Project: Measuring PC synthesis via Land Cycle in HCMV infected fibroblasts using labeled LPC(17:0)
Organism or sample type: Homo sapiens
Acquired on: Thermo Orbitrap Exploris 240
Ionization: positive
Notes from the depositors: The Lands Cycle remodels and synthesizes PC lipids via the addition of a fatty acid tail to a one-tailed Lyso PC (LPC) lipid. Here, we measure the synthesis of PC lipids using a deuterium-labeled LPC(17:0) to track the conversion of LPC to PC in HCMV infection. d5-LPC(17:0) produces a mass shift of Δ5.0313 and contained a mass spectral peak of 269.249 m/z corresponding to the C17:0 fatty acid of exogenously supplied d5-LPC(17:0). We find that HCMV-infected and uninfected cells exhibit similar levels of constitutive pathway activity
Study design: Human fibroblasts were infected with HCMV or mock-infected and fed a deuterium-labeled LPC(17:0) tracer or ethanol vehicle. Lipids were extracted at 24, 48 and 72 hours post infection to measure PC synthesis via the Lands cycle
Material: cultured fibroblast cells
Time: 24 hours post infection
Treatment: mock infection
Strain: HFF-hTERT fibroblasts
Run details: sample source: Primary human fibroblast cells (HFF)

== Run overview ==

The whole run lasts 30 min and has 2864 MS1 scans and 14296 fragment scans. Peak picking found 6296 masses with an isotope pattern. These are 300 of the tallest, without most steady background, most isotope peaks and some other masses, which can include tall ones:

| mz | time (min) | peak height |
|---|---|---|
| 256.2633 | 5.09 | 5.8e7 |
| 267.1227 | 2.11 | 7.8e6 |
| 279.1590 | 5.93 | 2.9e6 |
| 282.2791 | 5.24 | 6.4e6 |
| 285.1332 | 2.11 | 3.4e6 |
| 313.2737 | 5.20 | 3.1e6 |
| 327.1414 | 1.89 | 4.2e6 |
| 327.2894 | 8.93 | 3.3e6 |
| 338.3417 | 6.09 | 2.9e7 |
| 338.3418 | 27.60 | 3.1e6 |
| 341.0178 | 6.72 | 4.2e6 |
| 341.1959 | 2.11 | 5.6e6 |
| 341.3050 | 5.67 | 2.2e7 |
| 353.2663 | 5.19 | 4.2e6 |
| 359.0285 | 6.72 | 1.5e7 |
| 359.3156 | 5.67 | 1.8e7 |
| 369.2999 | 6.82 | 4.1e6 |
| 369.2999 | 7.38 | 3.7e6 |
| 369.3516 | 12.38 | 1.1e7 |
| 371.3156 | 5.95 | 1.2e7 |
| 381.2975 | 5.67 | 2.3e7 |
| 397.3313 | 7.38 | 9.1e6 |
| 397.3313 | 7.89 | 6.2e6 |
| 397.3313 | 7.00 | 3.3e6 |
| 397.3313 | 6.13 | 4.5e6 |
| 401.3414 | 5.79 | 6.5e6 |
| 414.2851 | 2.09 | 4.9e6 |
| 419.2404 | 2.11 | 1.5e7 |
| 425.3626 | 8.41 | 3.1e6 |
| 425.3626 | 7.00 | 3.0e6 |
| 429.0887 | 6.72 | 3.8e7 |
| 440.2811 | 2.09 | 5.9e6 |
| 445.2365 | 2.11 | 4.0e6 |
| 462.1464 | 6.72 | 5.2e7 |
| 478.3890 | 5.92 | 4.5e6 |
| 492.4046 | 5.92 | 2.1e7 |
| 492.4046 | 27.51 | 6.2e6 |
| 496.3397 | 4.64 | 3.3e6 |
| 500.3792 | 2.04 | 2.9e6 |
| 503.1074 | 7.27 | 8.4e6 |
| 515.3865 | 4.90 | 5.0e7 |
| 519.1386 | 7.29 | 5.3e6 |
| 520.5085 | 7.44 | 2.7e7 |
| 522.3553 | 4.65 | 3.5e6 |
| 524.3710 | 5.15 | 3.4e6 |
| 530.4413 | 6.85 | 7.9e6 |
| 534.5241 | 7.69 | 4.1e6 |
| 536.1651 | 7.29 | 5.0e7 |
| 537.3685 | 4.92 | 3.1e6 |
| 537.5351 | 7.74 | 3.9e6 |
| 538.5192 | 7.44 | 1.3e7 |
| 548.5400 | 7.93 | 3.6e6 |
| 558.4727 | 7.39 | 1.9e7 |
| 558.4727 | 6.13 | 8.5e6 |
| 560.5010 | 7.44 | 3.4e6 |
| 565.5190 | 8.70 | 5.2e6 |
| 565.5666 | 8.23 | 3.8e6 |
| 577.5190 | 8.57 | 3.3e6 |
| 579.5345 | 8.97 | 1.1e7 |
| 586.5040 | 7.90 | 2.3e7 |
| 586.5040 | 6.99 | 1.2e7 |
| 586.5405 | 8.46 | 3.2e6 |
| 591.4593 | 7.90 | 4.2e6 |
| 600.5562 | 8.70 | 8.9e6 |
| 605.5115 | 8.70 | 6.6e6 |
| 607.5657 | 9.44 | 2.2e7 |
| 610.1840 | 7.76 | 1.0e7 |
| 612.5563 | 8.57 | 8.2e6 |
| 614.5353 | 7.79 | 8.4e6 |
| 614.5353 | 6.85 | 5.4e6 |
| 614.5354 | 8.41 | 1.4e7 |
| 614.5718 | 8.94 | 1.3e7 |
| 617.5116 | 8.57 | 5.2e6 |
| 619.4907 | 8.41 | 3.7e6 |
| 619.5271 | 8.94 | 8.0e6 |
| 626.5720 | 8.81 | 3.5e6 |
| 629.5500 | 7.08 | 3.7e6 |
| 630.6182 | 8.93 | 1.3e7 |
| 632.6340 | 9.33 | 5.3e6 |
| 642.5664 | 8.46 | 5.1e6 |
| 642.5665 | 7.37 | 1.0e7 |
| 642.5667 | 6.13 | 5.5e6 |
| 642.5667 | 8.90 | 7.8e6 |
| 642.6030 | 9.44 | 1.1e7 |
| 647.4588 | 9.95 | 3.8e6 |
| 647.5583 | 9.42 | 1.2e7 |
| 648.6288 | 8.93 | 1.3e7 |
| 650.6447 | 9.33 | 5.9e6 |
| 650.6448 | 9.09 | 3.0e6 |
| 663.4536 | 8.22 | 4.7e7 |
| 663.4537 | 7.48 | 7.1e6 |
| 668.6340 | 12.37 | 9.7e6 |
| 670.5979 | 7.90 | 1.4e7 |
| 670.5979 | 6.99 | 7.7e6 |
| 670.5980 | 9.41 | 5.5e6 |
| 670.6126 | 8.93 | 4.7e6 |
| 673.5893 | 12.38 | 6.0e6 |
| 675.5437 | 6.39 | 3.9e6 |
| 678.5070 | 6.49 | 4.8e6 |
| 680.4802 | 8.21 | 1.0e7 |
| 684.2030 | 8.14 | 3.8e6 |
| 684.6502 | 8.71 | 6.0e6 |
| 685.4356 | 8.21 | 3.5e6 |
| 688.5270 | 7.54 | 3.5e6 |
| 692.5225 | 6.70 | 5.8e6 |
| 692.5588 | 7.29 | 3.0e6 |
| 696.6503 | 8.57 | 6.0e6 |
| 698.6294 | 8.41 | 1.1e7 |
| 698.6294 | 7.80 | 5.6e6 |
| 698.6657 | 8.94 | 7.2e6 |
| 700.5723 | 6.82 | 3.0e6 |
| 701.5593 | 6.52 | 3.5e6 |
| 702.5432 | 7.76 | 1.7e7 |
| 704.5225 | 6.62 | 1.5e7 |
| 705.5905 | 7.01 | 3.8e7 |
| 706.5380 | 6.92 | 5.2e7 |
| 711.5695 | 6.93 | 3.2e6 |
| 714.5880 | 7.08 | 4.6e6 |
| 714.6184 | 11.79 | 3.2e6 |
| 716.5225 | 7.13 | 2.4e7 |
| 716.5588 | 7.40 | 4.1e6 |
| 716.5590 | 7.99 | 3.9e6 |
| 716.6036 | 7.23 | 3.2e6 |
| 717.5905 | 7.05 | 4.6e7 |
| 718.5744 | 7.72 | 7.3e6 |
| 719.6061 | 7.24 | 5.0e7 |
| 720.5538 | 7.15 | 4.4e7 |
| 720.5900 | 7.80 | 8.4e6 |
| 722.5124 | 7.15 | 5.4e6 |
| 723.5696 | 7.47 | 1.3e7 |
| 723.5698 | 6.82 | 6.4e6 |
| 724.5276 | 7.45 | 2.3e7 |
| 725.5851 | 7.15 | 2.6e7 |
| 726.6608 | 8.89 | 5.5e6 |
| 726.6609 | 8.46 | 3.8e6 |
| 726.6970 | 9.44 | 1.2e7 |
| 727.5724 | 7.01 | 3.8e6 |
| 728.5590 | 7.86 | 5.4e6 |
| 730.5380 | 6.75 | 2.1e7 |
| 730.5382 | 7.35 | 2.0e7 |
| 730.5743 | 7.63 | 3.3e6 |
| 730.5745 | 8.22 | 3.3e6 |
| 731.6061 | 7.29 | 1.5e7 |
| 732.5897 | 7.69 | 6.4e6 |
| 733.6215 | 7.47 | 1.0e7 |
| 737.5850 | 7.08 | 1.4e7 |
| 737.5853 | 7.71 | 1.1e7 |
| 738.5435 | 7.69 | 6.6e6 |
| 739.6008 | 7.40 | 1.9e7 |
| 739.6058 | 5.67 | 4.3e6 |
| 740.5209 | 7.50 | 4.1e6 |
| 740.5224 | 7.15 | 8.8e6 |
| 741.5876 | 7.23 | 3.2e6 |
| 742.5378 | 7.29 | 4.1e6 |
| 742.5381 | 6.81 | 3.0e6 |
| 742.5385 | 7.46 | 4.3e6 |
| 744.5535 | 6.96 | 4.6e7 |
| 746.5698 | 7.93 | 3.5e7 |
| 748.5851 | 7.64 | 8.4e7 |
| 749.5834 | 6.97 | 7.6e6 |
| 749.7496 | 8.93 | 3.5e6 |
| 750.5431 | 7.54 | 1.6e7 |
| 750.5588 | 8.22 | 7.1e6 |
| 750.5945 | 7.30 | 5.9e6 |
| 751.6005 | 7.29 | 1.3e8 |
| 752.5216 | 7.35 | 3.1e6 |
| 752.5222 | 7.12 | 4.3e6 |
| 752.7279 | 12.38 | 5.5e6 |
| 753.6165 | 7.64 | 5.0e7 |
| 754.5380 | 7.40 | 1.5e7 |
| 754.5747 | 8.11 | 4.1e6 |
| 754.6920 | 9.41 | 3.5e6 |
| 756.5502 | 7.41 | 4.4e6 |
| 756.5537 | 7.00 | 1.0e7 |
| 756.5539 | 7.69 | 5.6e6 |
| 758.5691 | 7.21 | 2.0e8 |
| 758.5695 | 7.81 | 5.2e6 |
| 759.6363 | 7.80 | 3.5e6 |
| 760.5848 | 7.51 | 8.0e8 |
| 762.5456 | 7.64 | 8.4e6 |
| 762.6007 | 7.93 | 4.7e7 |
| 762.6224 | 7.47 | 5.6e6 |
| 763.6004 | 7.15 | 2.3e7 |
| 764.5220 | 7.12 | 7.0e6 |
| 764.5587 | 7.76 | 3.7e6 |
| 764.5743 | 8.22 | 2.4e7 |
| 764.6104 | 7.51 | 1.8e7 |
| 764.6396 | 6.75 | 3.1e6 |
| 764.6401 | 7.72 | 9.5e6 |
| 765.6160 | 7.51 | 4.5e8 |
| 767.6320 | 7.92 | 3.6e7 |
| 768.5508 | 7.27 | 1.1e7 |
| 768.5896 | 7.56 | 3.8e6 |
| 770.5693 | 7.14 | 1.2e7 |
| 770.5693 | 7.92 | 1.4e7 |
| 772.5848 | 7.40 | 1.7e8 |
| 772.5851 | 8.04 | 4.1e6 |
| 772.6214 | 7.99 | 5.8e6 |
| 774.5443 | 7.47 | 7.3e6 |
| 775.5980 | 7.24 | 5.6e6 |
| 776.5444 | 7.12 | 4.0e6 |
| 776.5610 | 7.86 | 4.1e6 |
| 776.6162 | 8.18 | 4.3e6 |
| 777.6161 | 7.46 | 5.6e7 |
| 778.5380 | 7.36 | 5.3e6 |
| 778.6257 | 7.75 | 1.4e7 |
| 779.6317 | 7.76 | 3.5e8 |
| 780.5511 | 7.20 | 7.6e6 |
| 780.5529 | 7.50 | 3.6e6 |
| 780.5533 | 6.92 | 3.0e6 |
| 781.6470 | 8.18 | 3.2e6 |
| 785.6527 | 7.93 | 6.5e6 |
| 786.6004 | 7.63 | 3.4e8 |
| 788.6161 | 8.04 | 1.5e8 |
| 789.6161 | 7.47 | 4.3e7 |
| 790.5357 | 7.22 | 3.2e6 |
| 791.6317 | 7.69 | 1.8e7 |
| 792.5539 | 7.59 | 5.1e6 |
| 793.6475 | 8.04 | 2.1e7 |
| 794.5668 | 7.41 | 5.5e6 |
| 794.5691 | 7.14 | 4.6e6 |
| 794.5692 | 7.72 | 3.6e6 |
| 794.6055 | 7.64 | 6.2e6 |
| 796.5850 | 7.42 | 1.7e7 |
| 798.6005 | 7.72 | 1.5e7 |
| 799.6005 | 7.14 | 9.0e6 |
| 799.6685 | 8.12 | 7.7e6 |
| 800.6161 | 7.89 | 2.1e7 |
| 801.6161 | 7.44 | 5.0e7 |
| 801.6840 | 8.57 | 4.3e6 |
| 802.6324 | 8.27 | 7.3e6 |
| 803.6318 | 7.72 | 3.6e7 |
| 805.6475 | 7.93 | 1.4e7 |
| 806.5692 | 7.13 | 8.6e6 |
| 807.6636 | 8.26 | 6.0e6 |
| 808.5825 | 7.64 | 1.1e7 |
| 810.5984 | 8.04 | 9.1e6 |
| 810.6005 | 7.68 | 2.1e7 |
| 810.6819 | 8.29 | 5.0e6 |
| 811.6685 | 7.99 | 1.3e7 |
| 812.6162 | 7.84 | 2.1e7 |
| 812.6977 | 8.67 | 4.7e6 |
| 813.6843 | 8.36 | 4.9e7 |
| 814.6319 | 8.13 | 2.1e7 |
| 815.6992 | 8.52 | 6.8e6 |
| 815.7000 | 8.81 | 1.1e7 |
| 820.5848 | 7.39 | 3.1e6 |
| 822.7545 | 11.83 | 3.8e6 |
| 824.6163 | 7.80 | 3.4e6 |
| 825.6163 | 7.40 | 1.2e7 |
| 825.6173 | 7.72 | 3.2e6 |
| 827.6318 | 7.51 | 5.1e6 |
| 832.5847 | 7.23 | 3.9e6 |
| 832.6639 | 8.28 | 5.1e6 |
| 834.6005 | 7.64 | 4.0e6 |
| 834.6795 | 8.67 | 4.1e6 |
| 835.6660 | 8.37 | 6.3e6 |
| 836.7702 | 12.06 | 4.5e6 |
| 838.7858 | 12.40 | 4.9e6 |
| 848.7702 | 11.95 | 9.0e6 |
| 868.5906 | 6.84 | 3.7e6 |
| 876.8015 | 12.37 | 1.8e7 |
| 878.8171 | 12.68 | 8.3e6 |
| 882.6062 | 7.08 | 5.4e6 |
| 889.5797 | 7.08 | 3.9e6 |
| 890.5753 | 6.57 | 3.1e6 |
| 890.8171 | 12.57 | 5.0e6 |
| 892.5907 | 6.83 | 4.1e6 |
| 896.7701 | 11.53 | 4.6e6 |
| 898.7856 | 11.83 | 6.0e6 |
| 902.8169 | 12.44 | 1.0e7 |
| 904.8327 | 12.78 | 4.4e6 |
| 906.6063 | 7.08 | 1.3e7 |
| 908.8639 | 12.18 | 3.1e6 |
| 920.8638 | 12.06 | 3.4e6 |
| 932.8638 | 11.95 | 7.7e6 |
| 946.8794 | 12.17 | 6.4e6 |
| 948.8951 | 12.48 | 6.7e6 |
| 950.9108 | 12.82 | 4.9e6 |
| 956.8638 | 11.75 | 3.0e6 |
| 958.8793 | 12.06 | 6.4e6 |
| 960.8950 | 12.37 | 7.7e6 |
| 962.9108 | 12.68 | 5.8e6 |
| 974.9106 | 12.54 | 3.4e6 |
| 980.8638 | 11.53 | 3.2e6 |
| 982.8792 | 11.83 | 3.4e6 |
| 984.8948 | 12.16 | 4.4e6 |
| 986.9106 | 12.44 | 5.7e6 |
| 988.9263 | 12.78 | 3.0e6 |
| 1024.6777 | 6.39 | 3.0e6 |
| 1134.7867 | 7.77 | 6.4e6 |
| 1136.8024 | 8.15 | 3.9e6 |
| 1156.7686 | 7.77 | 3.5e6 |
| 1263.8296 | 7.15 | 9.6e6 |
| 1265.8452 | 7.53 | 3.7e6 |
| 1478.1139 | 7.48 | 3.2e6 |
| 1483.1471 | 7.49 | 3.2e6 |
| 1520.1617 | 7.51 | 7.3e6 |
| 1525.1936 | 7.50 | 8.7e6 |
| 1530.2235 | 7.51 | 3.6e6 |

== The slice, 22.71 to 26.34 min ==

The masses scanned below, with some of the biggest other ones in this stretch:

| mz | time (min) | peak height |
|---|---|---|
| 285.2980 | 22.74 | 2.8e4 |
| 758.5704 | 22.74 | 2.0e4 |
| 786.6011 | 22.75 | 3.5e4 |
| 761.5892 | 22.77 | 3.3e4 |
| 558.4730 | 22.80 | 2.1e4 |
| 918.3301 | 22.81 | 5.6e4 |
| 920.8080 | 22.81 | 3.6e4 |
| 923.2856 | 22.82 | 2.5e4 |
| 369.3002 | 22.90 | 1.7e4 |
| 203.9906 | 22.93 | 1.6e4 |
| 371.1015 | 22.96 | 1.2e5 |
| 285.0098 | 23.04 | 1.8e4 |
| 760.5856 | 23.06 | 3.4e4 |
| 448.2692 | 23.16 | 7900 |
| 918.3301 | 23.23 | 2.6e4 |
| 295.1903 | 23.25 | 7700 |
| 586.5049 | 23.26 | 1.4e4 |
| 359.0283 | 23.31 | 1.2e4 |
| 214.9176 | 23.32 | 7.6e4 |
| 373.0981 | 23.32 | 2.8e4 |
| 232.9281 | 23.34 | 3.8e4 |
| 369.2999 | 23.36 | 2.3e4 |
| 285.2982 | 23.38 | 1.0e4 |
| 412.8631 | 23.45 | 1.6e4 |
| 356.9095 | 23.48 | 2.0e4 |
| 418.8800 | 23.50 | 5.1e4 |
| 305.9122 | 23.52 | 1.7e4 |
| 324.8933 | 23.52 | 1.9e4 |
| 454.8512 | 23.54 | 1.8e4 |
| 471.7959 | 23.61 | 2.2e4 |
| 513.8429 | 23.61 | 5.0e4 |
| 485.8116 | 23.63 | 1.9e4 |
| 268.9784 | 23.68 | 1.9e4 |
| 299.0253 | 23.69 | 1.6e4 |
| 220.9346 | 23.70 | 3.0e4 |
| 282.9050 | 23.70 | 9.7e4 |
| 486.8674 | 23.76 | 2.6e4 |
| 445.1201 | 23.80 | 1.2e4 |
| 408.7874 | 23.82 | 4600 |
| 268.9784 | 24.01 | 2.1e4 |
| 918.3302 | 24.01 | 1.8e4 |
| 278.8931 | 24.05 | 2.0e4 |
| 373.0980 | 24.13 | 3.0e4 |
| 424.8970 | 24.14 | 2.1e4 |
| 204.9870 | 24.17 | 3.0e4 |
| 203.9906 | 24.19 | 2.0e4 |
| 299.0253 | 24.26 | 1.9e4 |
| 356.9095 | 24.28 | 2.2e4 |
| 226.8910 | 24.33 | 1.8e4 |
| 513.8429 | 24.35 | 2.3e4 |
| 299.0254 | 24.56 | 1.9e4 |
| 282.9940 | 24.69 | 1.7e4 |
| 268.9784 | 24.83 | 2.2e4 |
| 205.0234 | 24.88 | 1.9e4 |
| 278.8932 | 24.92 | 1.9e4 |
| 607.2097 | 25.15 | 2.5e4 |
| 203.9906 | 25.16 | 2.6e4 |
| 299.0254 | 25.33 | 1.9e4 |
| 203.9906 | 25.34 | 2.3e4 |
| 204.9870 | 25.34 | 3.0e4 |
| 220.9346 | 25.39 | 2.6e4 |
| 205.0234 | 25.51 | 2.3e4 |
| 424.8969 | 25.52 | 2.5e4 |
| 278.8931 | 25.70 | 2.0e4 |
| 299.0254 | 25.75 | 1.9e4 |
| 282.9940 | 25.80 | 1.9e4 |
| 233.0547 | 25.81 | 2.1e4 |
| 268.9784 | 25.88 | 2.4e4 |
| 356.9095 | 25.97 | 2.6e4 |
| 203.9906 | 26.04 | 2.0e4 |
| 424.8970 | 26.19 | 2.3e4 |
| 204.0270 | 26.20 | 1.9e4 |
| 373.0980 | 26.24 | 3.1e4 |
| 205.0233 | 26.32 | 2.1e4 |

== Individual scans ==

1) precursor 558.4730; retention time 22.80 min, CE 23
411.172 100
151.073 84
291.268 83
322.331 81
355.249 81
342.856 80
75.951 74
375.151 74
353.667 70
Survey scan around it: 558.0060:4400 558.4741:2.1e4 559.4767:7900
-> Ion formula probably C32H64NO6+. This scan alone may not settle the call. Much of the strong signal is not assigned to this ion.

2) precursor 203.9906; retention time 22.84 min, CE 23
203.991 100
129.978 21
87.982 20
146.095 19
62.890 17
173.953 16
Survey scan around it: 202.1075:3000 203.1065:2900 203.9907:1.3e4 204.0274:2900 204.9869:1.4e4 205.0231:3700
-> Likely inorganic or metal-containing ion.

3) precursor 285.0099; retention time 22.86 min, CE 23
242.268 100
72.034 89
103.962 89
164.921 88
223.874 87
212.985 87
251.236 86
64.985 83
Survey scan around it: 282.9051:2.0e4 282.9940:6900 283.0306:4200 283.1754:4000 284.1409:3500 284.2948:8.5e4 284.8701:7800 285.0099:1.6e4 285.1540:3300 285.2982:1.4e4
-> Likely inorganic or metal-containing ion. The spectrum may be mixed.

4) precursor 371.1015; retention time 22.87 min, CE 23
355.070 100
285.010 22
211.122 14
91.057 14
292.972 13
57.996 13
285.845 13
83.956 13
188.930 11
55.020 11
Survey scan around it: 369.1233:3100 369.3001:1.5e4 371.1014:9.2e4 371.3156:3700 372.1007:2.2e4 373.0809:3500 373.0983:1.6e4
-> Likely siloxane background ion. This scan alone may not settle the call.

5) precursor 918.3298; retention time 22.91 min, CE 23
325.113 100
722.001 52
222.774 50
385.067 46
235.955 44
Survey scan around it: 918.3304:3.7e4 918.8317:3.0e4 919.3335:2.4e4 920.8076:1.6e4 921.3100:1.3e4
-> Ion formula probably C33H60NO28+.

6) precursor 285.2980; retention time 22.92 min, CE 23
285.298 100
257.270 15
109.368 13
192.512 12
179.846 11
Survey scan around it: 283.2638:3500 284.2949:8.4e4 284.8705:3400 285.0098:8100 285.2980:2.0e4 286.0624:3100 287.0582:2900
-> Ion formula probably C18H38NO+. The selected precursor is its M+1 isotope peak.

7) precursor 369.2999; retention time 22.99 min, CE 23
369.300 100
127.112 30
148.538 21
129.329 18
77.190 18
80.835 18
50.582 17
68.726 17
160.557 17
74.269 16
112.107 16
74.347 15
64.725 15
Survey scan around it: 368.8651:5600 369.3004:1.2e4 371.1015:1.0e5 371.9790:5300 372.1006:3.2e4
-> Ion formula probably C22H41O4+. This scan alone may not settle the call. Much of the strong signal is not assigned to this ion.

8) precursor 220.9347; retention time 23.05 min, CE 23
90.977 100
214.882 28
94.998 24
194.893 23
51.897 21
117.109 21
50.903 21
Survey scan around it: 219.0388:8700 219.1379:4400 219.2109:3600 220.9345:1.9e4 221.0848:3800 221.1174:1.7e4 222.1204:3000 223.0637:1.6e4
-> Likely inorganic or metal-containing ion. The spectrum may be mixed.

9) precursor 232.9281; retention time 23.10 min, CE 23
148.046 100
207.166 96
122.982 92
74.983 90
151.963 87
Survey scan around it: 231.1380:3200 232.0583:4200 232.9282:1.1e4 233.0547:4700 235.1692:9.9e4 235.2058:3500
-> Ion formula probably C5H3ClNaO5S+. Another ion of the same compound would help confirm this.

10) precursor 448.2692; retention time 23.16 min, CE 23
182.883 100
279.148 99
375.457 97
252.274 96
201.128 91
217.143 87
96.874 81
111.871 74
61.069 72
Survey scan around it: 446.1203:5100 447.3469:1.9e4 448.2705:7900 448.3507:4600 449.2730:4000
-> Ion formula probably C25H38NO6+. This scan alone may not settle the call. Much of the strong signal is not assigned to this ion.

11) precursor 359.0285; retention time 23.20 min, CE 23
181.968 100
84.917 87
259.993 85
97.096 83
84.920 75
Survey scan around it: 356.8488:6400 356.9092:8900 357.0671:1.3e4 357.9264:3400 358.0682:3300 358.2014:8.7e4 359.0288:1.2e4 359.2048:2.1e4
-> Likely inorganic or metal-containing ion. The spectrum may be mixed.

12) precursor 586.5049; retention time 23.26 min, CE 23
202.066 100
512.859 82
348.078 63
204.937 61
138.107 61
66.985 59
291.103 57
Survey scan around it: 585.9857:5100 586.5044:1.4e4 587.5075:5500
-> Ion formula probably C34H68NO6+. This scan alone may not settle the call. Much of the strong signal is not assigned to this ion.

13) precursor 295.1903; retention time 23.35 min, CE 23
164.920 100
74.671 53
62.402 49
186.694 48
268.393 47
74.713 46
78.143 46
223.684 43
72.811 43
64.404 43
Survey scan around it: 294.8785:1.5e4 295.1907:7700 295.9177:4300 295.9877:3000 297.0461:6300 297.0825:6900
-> Ion formula probably C17H27O4+. Another ion of the same compound would help confirm this. Much of the strong signal is not assigned to this ion. The spectrum may be mixed.

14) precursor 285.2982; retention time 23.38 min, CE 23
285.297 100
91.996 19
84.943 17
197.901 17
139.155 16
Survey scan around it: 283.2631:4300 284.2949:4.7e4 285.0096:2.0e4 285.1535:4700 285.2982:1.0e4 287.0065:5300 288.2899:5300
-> Ion formula probably C18H38NO+. The selected precursor is its M+1 isotope peak. The spectrum may be mixed.

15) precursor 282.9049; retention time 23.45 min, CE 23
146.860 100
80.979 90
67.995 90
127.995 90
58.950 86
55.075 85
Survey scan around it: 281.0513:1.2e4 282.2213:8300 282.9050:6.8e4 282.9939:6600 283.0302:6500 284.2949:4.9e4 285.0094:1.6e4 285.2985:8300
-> Likely inorganic or metal-containing ion. This scan alone may not settle the call.

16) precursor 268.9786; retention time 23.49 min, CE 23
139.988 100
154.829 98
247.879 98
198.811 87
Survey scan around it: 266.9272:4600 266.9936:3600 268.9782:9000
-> Likely inorganic or metal-containing ion.

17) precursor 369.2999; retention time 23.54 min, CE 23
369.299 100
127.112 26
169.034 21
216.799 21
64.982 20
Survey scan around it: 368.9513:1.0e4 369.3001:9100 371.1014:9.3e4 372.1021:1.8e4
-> Ion formula probably C22H41O4+. The spectrum may be mixed.

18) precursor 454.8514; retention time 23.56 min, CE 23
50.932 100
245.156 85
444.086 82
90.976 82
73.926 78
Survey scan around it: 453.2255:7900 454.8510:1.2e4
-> Likely inorganic or metal-containing ion.

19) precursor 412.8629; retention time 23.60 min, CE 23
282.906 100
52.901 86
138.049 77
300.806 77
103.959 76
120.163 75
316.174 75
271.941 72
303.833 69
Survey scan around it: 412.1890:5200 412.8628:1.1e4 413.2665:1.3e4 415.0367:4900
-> Likely inorganic or metal-containing ion. The spectrum may be mixed.

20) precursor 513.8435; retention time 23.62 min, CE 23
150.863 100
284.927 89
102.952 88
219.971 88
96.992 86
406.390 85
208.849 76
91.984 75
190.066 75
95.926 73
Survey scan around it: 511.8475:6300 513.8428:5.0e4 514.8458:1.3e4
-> Likely inorganic or metal-containing ion.

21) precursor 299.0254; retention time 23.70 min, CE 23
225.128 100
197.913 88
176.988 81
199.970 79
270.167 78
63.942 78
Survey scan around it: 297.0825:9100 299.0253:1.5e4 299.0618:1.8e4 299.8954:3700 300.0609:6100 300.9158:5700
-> Likely inorganic or metal-containing ion. The spectrum may be mixed.

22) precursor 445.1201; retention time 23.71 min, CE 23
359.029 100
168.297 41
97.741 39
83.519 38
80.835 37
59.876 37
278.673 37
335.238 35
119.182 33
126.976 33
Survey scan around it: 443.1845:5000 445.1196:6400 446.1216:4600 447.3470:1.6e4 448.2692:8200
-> Likely siloxane background ion. This scan alone may not settle the call.

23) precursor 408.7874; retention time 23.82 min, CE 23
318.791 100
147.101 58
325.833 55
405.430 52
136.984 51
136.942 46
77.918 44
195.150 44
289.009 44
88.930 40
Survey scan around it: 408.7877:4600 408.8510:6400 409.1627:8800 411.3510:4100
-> Likely inorganic or metal-containing ion. The spectrum may be mixed.

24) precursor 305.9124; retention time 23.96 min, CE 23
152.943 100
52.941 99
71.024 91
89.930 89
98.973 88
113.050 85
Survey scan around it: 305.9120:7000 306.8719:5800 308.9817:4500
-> Likely inorganic or metal-containing ion.

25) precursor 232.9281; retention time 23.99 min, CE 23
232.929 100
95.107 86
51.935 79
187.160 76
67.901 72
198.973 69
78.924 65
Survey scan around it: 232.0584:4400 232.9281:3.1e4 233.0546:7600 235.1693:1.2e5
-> Likely inorganic or metal-containing ion.

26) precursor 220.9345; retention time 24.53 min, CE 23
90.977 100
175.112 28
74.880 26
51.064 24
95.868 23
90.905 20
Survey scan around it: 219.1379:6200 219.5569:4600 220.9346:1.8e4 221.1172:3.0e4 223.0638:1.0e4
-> Likely inorganic or metal-containing ion. The spectrum may be mixed.

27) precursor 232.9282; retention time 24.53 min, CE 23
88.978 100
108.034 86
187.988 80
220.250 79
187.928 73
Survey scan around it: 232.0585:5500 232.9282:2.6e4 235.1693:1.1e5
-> Likely inorganic or metal-containing ion.

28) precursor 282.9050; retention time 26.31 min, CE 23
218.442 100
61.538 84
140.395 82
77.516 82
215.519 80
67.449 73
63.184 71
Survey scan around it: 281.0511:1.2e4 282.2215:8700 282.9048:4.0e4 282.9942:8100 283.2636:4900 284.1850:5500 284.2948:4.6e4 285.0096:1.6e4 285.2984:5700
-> Ion formula probably C8H5KO3PS2+. This scan alone may not settle the call. Much of the strong signal is not assigned to this ion.

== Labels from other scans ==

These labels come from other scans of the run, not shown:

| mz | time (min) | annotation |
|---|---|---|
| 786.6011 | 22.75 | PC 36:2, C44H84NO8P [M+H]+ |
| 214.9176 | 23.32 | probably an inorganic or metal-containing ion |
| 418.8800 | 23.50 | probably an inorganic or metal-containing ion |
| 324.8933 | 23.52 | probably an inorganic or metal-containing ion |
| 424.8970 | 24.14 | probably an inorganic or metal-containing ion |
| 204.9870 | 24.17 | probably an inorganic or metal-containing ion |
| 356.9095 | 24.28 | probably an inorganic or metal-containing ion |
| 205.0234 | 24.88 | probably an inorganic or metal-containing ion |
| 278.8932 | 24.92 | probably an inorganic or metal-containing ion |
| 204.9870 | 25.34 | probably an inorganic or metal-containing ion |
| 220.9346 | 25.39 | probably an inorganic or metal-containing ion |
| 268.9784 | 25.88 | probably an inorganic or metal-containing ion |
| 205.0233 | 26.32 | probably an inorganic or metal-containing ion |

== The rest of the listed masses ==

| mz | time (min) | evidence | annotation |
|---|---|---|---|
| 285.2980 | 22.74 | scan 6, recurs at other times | perhaps an isotope peak of C18H38NO+ (perhaps background, or a peak's tail) |
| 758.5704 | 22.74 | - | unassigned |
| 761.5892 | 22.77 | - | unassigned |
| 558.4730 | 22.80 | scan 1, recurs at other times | tentatively C32H64NO6+ (the spectrum may be mixed) (perhaps background, or a peak's tail) |
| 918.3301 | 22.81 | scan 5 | tentatively C33H60NO28+ |
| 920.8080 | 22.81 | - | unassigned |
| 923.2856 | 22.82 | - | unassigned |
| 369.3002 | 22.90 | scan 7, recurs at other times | tentatively C22H41O4+ (the spectrum may be mixed) (perhaps background, or a peak's tail) |
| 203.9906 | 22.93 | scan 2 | probably an inorganic or metal-containing ion |
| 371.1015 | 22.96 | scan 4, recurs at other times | probably a siloxane background ion (perhaps background, or a peak's tail) |
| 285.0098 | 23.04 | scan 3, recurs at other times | probably an inorganic or metal-containing ion (perhaps background, or a peak's tail) |
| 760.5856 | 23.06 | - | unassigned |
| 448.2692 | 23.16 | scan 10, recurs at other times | tentatively C25H38NO6+ (the spectrum may be mixed) (perhaps background, or a peak's tail) |
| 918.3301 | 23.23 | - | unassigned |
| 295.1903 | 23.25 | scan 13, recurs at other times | tentatively C17H27O4+ (the spectrum may be mixed) (perhaps background, or a peak's tail) |
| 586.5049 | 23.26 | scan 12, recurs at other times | tentatively C34H68NO6+ (the spectrum may be mixed) (perhaps background, or a peak's tail) |
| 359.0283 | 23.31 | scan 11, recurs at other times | probably an inorganic or metal-containing ion (perhaps background, or a peak's tail) |
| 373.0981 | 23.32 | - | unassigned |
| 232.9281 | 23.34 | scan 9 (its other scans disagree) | tentatively C5H3ClNaO5S+ |
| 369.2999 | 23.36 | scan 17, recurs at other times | tentatively C22H41O4+ (the spectrum may be mixed) (perhaps background, or a peak's tail) |
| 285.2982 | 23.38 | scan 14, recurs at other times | perhaps an isotope peak of C18H38NO+ (perhaps background, or a peak's tail) |
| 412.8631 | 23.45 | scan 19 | probably an inorganic or metal-containing ion |
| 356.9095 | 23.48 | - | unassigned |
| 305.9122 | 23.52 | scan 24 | probably an inorganic or metal-containing ion |
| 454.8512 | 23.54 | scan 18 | probably an inorganic or metal-containing ion |
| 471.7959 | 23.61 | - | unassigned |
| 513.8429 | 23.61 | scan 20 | probably an inorganic or metal-containing ion |
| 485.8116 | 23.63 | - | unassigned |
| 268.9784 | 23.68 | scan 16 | probably an inorganic or metal-containing ion |
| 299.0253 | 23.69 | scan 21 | probably an inorganic or metal-containing ion |
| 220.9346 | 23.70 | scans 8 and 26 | probably an inorganic or metal-containing ion |
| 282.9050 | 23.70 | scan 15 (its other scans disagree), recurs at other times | probably an inorganic or metal-containing ion (perhaps background, or a peak's tail) |
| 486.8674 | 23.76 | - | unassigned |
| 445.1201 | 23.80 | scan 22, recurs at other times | probably a siloxane background ion (perhaps background, or a peak's tail) |
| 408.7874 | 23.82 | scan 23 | probably an inorganic or metal-containing ion |
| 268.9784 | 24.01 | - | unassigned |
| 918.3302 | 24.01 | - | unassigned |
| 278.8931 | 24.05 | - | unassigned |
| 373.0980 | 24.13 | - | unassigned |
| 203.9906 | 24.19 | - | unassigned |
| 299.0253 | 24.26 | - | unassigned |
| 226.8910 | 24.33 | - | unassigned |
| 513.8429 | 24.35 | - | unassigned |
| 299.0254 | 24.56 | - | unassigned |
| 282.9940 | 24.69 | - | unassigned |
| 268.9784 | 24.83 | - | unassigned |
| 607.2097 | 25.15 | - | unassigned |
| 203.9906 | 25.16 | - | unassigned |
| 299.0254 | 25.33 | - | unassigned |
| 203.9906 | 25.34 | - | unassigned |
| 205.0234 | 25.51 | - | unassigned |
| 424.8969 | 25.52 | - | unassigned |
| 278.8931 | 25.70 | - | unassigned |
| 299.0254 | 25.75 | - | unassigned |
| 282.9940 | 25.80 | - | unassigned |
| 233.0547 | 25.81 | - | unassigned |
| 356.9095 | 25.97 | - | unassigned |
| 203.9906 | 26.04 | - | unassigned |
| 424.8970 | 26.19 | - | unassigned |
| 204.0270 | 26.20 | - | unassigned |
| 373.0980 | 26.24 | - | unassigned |